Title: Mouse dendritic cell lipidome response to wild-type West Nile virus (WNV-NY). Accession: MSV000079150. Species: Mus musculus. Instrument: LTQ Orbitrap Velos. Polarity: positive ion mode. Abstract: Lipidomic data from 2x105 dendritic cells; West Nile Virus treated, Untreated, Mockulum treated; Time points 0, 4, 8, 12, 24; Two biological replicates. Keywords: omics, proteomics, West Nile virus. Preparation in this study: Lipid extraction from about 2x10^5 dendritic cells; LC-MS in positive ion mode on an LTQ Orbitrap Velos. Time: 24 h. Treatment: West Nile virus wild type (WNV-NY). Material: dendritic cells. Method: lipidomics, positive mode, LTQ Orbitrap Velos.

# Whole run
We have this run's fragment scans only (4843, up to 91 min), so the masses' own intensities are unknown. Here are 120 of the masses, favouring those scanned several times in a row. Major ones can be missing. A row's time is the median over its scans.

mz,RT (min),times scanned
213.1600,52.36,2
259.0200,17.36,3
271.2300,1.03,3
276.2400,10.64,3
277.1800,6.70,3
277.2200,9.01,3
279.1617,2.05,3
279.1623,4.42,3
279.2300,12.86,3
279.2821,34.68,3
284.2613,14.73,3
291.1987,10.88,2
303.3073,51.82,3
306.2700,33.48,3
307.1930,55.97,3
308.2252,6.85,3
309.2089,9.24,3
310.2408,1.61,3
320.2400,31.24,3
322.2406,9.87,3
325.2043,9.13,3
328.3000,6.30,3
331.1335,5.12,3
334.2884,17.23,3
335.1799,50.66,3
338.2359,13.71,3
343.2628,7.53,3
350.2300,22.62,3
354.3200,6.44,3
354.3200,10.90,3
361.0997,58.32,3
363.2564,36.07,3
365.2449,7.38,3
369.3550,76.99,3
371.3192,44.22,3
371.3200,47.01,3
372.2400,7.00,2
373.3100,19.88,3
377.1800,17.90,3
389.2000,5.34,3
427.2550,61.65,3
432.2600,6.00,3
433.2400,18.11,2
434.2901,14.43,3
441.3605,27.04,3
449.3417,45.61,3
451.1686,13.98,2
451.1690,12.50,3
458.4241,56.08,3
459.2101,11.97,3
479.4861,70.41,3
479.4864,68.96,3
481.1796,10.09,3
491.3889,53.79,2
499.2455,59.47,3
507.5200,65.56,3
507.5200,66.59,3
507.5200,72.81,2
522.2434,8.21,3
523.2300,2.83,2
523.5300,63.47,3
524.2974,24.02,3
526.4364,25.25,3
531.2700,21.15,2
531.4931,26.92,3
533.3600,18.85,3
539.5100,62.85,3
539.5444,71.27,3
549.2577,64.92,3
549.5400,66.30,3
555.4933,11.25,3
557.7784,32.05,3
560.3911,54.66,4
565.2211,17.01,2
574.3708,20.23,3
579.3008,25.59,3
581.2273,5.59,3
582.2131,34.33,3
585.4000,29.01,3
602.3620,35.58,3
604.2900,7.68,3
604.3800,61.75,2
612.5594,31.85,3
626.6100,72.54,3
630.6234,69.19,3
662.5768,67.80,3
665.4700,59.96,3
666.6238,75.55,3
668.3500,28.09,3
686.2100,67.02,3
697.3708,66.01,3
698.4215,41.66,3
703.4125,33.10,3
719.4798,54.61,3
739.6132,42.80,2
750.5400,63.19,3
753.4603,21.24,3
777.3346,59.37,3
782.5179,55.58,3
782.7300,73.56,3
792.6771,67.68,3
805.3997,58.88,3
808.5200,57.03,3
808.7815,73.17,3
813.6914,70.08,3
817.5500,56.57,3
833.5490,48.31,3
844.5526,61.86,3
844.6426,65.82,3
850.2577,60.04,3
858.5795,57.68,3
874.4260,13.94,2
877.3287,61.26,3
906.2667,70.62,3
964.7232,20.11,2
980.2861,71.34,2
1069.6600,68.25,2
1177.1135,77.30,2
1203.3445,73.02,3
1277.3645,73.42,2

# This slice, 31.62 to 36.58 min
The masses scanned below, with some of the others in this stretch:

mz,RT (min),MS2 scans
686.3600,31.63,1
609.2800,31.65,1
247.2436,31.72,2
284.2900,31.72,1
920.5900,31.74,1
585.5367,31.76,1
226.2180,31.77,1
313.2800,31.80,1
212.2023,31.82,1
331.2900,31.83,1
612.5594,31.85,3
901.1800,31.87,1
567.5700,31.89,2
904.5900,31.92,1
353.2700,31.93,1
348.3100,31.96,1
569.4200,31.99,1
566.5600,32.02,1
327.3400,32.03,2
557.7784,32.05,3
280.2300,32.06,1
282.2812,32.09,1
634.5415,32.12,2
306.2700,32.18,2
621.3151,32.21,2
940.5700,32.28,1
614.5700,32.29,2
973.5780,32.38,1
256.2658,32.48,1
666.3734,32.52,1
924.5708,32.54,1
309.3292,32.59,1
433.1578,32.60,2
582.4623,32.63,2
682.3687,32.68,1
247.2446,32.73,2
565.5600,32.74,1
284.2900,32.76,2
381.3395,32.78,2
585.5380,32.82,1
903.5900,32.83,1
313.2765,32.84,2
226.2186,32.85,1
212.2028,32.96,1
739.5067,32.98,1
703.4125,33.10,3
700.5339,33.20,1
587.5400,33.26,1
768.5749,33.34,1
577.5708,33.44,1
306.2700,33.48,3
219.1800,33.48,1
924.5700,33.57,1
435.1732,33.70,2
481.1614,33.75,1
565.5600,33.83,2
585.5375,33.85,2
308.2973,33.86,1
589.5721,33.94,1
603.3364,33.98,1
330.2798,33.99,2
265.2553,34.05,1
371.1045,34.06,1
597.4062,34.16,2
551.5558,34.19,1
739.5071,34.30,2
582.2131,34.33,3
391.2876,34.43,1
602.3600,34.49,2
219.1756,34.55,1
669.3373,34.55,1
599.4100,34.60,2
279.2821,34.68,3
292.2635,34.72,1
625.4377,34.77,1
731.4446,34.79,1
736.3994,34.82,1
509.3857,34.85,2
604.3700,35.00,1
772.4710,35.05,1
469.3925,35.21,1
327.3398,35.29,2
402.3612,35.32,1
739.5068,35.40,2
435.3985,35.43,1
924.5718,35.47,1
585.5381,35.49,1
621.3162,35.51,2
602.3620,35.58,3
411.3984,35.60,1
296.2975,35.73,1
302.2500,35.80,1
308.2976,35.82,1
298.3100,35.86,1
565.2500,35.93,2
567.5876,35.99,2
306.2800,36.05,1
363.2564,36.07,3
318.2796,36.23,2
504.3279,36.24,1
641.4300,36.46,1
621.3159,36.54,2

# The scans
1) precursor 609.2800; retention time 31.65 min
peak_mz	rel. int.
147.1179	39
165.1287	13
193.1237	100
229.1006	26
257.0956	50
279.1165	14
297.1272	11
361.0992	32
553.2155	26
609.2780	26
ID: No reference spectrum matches. No confident formula. Losses from the precursor: C4H8 to 553.2155. Low-mass fragments fit 165.1287 C11H17O+, 147.1179 C11H15+.

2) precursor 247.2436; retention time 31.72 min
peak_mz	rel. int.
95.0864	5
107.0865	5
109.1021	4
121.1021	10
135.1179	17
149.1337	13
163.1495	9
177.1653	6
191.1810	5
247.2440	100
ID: The ion is C18H31+. (p = 1.00).
Assigned peaks: 247.2440: precursor; 191.1810: C14H23+ (loss of C4H8); 177.1653: C13H21+ (loss of C5H10); 163.1495: C12H19+ (loss of C6H12); 149.1337: C11H17+ (loss of C7H14); 135.1179: C10H15+; 121.1021: C9H13+; 109.1021: C8H13+; 107.0865: C8H11+; 95.0864: C7H11+

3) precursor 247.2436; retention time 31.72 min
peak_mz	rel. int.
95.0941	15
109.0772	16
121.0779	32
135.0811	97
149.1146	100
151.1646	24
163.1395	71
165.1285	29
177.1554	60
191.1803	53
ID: The ion is C18H31+. A better scan would help confirm this. Some main peaks are unassigned, so the spectrum may be mixed.

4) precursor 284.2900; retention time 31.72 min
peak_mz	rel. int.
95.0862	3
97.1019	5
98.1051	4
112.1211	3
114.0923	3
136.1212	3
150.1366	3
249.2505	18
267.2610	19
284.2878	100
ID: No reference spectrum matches. No confident formula.

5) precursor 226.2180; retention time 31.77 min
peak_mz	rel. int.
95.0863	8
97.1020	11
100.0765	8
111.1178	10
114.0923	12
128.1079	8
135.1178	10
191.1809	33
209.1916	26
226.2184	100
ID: The ion is C14H28NO+. (p = 0.92). Likely class: Fatty Acyls.
Assigned peaks: 226.2184: precursor; 209.1916: C14H25O+ (loss of NH3); 191.1809: C14H23+ (loss of H2O + NH3); 128.1079: C7H14NO+ (loss of C7H14); 114.0923: C6H12NO+; 111.1178: C8H15+; 100.0765: C5H10NO+; 97.1020: C7H13+; 95.0863: C7H11+

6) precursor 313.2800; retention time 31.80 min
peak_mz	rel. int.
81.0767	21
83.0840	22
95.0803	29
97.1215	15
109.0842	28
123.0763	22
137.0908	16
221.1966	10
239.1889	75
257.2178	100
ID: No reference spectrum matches. No confident formula. Losses from the precursor: C4H8 to 257.2178.

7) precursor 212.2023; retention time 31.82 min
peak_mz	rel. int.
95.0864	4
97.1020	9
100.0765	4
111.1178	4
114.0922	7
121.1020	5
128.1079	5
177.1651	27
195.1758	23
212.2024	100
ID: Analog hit: delta-Tridecalactone | CCCCCCCCC1CCCC(=O)O1 | [M+H]+ | delta -0.9840 | +HN -O. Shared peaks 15, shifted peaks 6. That gives C13H25NO ([M+H]+). Likely change: O replaced by NH (such as acid to amide). The link is tentative.
Assigned peaks: 212.2024: precursor; 195.1758: C13H23O+ (loss of NH3); 177.1651: C13H21+ (loss of H2O + NH3); 128.1079: C7H14NO+ (loss of C6H12); 114.0922: C6H12NO+ (loss of C7H14); 111.1178: C8H15+; 100.0765: C5H10NO+; 97.1020: C7H13+; 95.0864: C7H11+

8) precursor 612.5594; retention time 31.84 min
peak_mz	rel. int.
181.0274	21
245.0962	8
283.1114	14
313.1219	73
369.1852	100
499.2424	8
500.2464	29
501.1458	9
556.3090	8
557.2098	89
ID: Ion formula probably C37H74NO5+. A better scan would help confirm this. Some main peaks are unassigned, so the spectrum may be mixed.

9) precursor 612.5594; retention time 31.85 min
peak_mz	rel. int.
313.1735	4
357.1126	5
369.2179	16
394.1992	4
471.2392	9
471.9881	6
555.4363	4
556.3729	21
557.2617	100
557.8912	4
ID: Ion formula probably C37H74NO5+. A better scan would help confirm this. Some main peaks are unassigned, so the spectrum may be mixed.

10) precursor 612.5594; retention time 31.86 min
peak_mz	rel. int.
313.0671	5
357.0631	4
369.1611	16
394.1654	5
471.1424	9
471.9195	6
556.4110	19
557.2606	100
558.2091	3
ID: Ion formula probably C37H74NO5+. A better scan would help confirm this. Some main peaks are unassigned, so the spectrum may be mixed.

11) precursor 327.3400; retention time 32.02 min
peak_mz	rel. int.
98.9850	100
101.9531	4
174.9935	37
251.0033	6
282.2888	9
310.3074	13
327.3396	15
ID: Ion formula probably C20H43N2O+. A better scan would help confirm this.

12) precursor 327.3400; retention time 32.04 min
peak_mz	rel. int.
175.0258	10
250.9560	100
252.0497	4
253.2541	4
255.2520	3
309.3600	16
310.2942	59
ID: Ion formula probably C20H43N2O+. A better scan would help confirm this. Some main peaks are unassigned, so the spectrum may be mixed.

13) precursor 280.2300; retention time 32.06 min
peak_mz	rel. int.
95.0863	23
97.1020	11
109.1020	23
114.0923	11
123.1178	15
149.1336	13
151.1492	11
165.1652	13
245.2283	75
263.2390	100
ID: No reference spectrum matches. No confident formula. Low-mass fragments fit 165.1652 C12H21+, 151.1492 C11H19+, 149.1336 C11H17+, 123.1178 C9H15+, 114.0923 C6H12NO+.

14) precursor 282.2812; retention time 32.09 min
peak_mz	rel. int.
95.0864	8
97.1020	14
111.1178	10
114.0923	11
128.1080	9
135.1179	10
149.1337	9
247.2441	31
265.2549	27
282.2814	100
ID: A weak lead: FA 18:1 amide, C18H35NO, [M+H]+. (p = 0.53).
Assigned peaks: 282.2814: precursor; 265.2549: C18H33O+ (loss of NH3); 247.2441: C18H31+ (loss of H2O + NH3); 149.1337: C11H17+; 135.1179: C10H15+; 128.1080: C7H14NO+; 114.0923: C6H12NO+; 111.1178: C8H15+; 97.1020: C7H13+; 95.0864: C7H11+

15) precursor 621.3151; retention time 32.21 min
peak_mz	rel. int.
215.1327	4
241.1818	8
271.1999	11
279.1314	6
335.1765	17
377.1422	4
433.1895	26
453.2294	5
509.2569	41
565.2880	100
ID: Likely formula C33H50O7P2 ([M+H]+, ion C33H51O7P2+). (p = 0.89). Likely class: Benzene and substituted derivatives. A better scan would help confirm this.
Assigned peaks: 565.2880: C30H47O6P2+ (loss of C3H4O); 335.1765: C12H33O6P2+; 241.1818: C14H25O3+
Candidates for C33H50O7P2 [M+H]+, with the chance of each: CC(C)(C)c1ccc(OP2OCC3(CO2)COP(=O)(Oc2ccc(C(C)(C)C)cc2C(C)(C)C)OC3)c(C(C)(C)C)c1 29%; CC(C)(C)c1ccc(OP2(=O)OCC3(CO2)COP(=O)(c2ccc(C(C)(C)C)cc2C(C)(C)C)OC3)c(C(C)(C)C)c1 (in silico) 3%; other 68%

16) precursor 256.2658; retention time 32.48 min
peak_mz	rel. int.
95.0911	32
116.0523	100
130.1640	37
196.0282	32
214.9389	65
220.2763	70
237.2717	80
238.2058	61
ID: Ion formula probably C16H34NO+. Some main peaks are unassigned, so the spectrum may be mixed.

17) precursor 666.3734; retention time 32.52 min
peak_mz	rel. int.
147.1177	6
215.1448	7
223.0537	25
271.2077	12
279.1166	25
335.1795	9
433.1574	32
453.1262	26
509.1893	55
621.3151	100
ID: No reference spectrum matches. Tentative formulas, best first: C35H58NO7P2+ 0.34. Losses from the precursor: C2H7N to 621.3151. Low-mass fragments fit 147.1177 C11H15+.

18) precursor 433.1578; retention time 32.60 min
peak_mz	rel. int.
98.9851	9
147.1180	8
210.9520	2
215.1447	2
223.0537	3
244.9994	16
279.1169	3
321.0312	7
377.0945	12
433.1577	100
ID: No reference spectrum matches. Tentative formulas, best first: C24H27NaO4P+ 0.09. Losses from the precursor: C4H8 to 377.0945. Low-mass fragments fit 147.1180 C11H15+.

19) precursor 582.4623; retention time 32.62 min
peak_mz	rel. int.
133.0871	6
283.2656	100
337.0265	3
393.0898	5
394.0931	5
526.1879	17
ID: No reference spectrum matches. Tentative formulas, best first: C30H64NO9+ 0.26. Low-mass fragments fit 133.0871 C6H13O3+.

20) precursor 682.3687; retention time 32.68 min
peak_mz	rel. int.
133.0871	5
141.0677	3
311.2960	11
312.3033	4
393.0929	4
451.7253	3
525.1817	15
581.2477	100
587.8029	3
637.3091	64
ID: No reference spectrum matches. No confident formula. Losses from the precursor: C2H7N to 637.3091. Low-mass fragments fit 133.0871 C6H13O3+.

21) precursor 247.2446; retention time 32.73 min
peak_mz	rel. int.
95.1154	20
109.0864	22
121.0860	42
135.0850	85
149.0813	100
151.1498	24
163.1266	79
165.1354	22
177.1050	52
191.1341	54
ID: The ion is C18H31+. A better scan would help confirm this. Some main peaks are unassigned, so the spectrum may be mixed.

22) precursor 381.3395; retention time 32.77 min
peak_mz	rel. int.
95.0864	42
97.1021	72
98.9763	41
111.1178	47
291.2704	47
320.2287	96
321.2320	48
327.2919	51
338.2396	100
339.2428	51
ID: The ion is C24H45O3+. (p = 0.98).
Assigned peaks: 327.2919: C20H39O3+ (loss of C4H6); 291.2704: C20H35O+ (loss of C4H10O2); 111.1178: C8H15+; 97.1021: C7H13+; 95.0864: C7H11+

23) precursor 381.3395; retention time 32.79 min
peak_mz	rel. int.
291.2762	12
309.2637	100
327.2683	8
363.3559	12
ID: The ion is C24H45O3+. A better scan would help confirm this. Some main peaks are unassigned, so the spectrum may be mixed.

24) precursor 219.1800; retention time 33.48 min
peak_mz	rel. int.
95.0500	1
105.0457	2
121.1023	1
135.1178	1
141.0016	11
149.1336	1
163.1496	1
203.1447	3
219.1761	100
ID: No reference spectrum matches. No confident formula.

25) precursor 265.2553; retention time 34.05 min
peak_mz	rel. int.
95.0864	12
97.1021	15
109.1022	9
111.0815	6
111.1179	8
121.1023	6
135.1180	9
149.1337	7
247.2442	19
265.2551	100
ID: The ion is C18H33O+. (p = 1.00). Likely class: Fatty Acyls.
Assigned peaks: 265.2551: precursor; 247.2442: C18H31+ (loss of H2O); 149.1337: C11H17+; 135.1180: C10H15+; 121.1023: C9H13+; 111.1179: C8H15+; 111.0815: C7H11O+; 109.1022: C8H13+; 97.1021: C7H13+; 95.0864: C7H11+

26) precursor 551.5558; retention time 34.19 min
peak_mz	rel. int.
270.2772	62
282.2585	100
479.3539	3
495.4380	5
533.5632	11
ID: Ion formula probably C35H71N2O2+. (p = 0.62)

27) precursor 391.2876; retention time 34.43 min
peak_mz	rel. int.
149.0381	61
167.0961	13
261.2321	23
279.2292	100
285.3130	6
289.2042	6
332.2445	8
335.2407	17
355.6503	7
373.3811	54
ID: Ion formula probably C24H39O4+. A better scan would help confirm this.

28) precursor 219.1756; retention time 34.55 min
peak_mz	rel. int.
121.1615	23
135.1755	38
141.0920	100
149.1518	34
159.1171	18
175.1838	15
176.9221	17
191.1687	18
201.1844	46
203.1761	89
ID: Ion formula probably C15H23O+. A better scan would help confirm this. Some main peaks are unassigned, so the spectrum may be mixed.

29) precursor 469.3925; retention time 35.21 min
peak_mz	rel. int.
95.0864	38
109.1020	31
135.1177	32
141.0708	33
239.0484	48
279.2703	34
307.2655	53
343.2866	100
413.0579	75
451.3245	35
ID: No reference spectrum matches. No confident formula. Low-mass fragments fit 141.0708 C11H9+, 135.1177 C10H15+, 109.1020 C8H13+, 95.0864 C7H11+.

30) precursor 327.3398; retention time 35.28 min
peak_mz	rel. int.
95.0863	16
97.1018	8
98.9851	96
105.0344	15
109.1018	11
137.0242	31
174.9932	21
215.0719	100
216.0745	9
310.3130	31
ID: The ion is C20H43N2O+. A better scan would help confirm this.

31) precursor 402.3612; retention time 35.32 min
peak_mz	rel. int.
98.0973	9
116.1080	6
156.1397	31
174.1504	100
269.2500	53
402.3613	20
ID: Likely formula C23H47NO4 ([M+H]+, ion C23H48NO4+). (p = 0.98).
Assigned peaks: 402.3613: precursor; 269.2500: C17H33O2+; 174.1504: C9H20NO2+; 156.1397: C9H18NO+; 116.1080: C6H14NO+; 98.0973: C6H12N+

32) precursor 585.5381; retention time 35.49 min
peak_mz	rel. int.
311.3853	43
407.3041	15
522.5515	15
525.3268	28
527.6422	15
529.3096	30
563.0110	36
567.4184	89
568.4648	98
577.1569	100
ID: Ion formula probably C36H70N2NaO2+. Another ion of the same compound would help confirm this. Some main peaks are unassigned, so the spectrum may be mixed.

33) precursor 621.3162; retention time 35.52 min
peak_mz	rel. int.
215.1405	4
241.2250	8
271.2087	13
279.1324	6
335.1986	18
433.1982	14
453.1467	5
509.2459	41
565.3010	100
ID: The ion is C33H51O7P2+. A better scan would help confirm this. Some main peaks are unassigned, so the spectrum may be mixed.

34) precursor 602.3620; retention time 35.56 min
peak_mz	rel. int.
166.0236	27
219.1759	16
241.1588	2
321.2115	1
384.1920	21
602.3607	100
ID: [M+Na]+ of C34H49N3O5; a weak lead is Cn1c(=O)n(Cc2cc(C(C)(C)C)c(O)c(C(C)(C)C)c2)c(=O)n(Cc2cc(C(C)(C)C)c(O)c(C(C)(C)C)c2)c1=O or something close to it. (p = 0.52). Likely class: Benzene and substituted derivatives.
Assigned peaks: 602.3607: precursor; 384.1920: C19H27N3NaO4+; 241.1588: C15H22NaO+; 219.1759: C15H23O+; 166.0236: C4H5N3NaO3+
Candidates for C34H49N3O5 [M+Na]+, with the chance of each: Cn1c(=O)n(Cc2cc(C(C)(C)C)c(O)c(C(C)(C)C)c2)c(=O)n(Cc2cc(C(C)(C)C)c(O)c(C(C)(C)C)c2)c1=O 46%; other 54%

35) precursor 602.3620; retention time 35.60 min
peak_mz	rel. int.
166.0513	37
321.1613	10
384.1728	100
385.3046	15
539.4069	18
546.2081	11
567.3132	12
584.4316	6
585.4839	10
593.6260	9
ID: [M+Na]+ of C34H49N3O5, probably Cn1c(=O)n(Cc2cc(C(C)(C)C)c(O)c(C(C)(C)C)c2)c(=O)n(Cc2cc(C(C)(C)C)c(O)c(C(C)(C)C)c2)c1=O. (p = 0.73). Likely class: Benzene and substituted derivatives. A better scan would help confirm this.
Assigned peaks: 166.0513: C8H8NO3+
Candidates for C34H49N3O5 [M+Na]+, with the chance of each: Cn1c(=O)n(Cc2cc(C(C)(C)C)c(O)c(C(C)(C)C)c2)c(=O)n(Cc2cc(C(C)(C)C)c(O)c(C(C)(C)C)c2)c1=O 73%; other 27%

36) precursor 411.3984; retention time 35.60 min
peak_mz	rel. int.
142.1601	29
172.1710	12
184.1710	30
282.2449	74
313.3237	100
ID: Likely formula C25H50N2O2 ([M+H]+, ion C25H51N2O2+). (p = 0.72). Likely class: Fatty Acyls.
Assigned peaks: 313.3237: C19H41N2O+ (loss of C6H10O); 282.2449: C17H32NO2+; 184.1710: C11H22NO+; 172.1710: C10H22NO+; 142.1601: C9H20N+

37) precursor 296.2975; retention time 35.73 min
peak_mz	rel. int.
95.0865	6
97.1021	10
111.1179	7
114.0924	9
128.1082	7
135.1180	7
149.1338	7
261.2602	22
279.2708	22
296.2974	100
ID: The ion is C19H38NO+. (p = 1.00).
Assigned peaks: 296.2974: precursor; 279.2708: C19H35O+ (loss of NH3); 261.2602: C19H33+ (loss of H2O + NH3); 149.1338: C11H17+; 135.1180: C10H15+; 128.1082: C7H14NO+; 114.0924: C6H12NO+; 111.1179: C8H15+; 97.1021: C7H13+; 95.0865: C7H11+

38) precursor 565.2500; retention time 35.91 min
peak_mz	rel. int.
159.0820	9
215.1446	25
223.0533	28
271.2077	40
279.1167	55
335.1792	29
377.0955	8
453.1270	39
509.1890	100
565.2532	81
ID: Ion formula probably C29H43O7P2+. (p = 0.58).
Assigned peaks: 565.2532: precursor; 509.1890: C25H35O7P2+ (loss of C4H8); 453.1270: C21H27O7P2+; 377.0955: C15H23O7P2+; 335.1792: C19H28O3P+; 279.1167: C15H20O3P+; 271.2077: C19H27O+; 223.0533: C11H12O3P+; 215.1446: C15H19O+; 159.0820: C11H11O+

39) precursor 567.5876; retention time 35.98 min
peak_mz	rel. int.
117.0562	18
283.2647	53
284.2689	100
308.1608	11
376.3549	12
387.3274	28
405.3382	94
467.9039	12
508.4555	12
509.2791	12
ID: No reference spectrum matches. No confident formula. Low-mass fragments fit 117.0562 C5H9O3+.

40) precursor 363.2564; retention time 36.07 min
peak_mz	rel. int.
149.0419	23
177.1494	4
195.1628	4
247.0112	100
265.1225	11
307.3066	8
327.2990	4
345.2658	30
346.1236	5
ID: The ion is C22H35O4+. A better scan would help confirm this. Some main peaks are unassigned, so the spectrum may be mixed.

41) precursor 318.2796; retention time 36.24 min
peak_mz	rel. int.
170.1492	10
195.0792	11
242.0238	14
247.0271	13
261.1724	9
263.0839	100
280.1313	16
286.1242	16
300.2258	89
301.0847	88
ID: Ion formula probably C19H37NNaO+. Another ion of the same compound would help confirm this. Some main peaks are unassigned, so the spectrum may be mixed.

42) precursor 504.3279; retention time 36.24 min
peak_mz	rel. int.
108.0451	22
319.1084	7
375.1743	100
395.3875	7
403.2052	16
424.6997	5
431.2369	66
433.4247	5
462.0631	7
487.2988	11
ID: Ion formula probably C29H47NO4P+. (p = 0.59).
Assigned peaks: 431.2369: C25H36O4P+ (loss of C4H11N); 403.2052: C23H32O4P+; 375.1743: C21H28O4P+

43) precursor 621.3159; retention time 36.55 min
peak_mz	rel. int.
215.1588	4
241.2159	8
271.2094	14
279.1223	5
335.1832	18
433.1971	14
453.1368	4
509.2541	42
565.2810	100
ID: The ion is C33H51O7P2+. A better scan would help confirm this.

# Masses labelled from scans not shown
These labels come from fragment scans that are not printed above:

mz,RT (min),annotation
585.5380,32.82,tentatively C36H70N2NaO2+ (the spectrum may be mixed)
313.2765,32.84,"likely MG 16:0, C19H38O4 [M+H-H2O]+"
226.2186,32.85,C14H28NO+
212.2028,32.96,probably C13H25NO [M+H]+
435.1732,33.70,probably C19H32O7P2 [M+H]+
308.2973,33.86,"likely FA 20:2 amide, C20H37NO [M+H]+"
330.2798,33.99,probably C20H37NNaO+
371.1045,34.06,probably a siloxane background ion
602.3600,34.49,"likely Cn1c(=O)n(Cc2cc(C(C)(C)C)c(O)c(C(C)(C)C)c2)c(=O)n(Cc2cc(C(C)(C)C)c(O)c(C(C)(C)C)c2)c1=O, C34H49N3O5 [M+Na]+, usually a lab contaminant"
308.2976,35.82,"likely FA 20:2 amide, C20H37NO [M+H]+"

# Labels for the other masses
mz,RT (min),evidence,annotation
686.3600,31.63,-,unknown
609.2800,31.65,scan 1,unknown
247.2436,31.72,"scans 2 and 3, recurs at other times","C18H31+ (perhaps background, or a peak's tail)"
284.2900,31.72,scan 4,unknown
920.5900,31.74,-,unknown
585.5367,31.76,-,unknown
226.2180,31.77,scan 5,C14H28NO+
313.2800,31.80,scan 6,unknown
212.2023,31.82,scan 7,probably C13H25NO [M+H]+
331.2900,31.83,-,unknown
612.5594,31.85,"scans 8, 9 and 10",tentatively C37H74NO5+ (the spectrum may be mixed)
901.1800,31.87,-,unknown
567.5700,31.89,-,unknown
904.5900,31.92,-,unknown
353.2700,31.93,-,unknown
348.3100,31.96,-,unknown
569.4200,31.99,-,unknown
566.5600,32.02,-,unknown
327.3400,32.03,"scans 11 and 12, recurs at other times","tentatively C20H43N2O+ (perhaps background, or a peak's tail)"
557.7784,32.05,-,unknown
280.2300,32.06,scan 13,unknown
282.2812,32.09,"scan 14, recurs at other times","tentatively FA 18:1 amide, C18H35NO [M+H]+, usually a lab contaminant (perhaps background, or a peak's tail)"
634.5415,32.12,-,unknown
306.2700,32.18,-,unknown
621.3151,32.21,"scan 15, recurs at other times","probably C33H50O7P2 [M+H]+ (perhaps background, or a peak's tail)"
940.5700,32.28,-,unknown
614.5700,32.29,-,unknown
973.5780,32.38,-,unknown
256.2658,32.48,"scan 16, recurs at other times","tentatively C16H34NO+ (the spectrum may be mixed) (perhaps background, or a peak's tail)"
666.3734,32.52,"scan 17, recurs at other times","unknown (perhaps background, or a peak's tail)"
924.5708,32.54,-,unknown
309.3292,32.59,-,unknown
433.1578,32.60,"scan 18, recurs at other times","unknown (perhaps background, or a peak's tail)"
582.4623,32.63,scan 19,unknown
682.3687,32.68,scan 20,unknown
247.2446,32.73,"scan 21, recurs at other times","probably C18H31+ (the spectrum may be mixed) (perhaps background, or a peak's tail)"
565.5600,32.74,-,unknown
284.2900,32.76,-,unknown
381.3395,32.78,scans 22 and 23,C24H45O3+
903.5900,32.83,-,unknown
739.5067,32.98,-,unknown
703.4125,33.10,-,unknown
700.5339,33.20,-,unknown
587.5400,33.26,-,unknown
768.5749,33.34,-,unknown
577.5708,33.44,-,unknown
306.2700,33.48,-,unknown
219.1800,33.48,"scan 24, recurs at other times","unknown (perhaps background, or a peak's tail)"
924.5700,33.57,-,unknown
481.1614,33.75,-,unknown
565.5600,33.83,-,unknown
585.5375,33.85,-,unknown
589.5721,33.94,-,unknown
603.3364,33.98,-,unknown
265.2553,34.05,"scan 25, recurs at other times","C18H33O+ (perhaps background, or a peak's tail)"
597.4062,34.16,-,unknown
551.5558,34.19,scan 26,tentatively C35H71N2O2+
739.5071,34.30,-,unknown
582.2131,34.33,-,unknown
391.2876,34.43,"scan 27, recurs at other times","tentatively C24H39O4+ (perhaps background, or a peak's tail)"
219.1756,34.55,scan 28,tentatively C15H23O+ (the spectrum may be mixed)
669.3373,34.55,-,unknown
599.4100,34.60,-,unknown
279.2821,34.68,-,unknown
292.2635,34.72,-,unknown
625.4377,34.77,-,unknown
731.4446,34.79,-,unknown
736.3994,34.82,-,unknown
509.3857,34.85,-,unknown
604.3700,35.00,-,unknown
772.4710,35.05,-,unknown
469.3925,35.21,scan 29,unknown
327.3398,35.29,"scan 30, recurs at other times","probably C20H43N2O+ (perhaps background, or a peak's tail)"
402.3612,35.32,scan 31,probably C23H47NO4 [M+H]+
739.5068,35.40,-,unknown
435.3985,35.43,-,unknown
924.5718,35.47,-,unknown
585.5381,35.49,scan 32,tentatively C36H70N2NaO2+ (the spectrum may be mixed)
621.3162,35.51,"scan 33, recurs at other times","probably C33H51O7P2+ (the spectrum may be mixed) (perhaps background, or a peak's tail)"
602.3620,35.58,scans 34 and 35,"likely Cn1c(=O)n(Cc2cc(C(C)(C)C)c(O)c(C(C)(C)C)c2)c(=O)n(Cc2cc(C(C)(C)C)c(O)c(C(C)(C)C)c2)c1=O, C34H49N3O5 [M+Na]+, usually a lab contaminant"
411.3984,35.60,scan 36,probably C25H50N2O2 [M+H]+
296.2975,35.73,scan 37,C19H38NO+
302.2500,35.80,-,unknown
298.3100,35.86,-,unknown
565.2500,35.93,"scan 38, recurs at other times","tentatively C29H43O7P2+ (perhaps background, or a peak's tail)"
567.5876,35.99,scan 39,unknown
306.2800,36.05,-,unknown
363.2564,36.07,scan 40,probably C22H35O4+ (the spectrum may be mixed)
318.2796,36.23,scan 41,tentatively C19H37NNaO+ (the spectrum may be mixed)
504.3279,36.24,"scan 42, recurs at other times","tentatively C29H47NO4P+ (perhaps background, or a peak's tail)"
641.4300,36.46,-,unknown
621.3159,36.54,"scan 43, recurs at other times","probably C33H51O7P2+ (perhaps background, or a peak's tail)"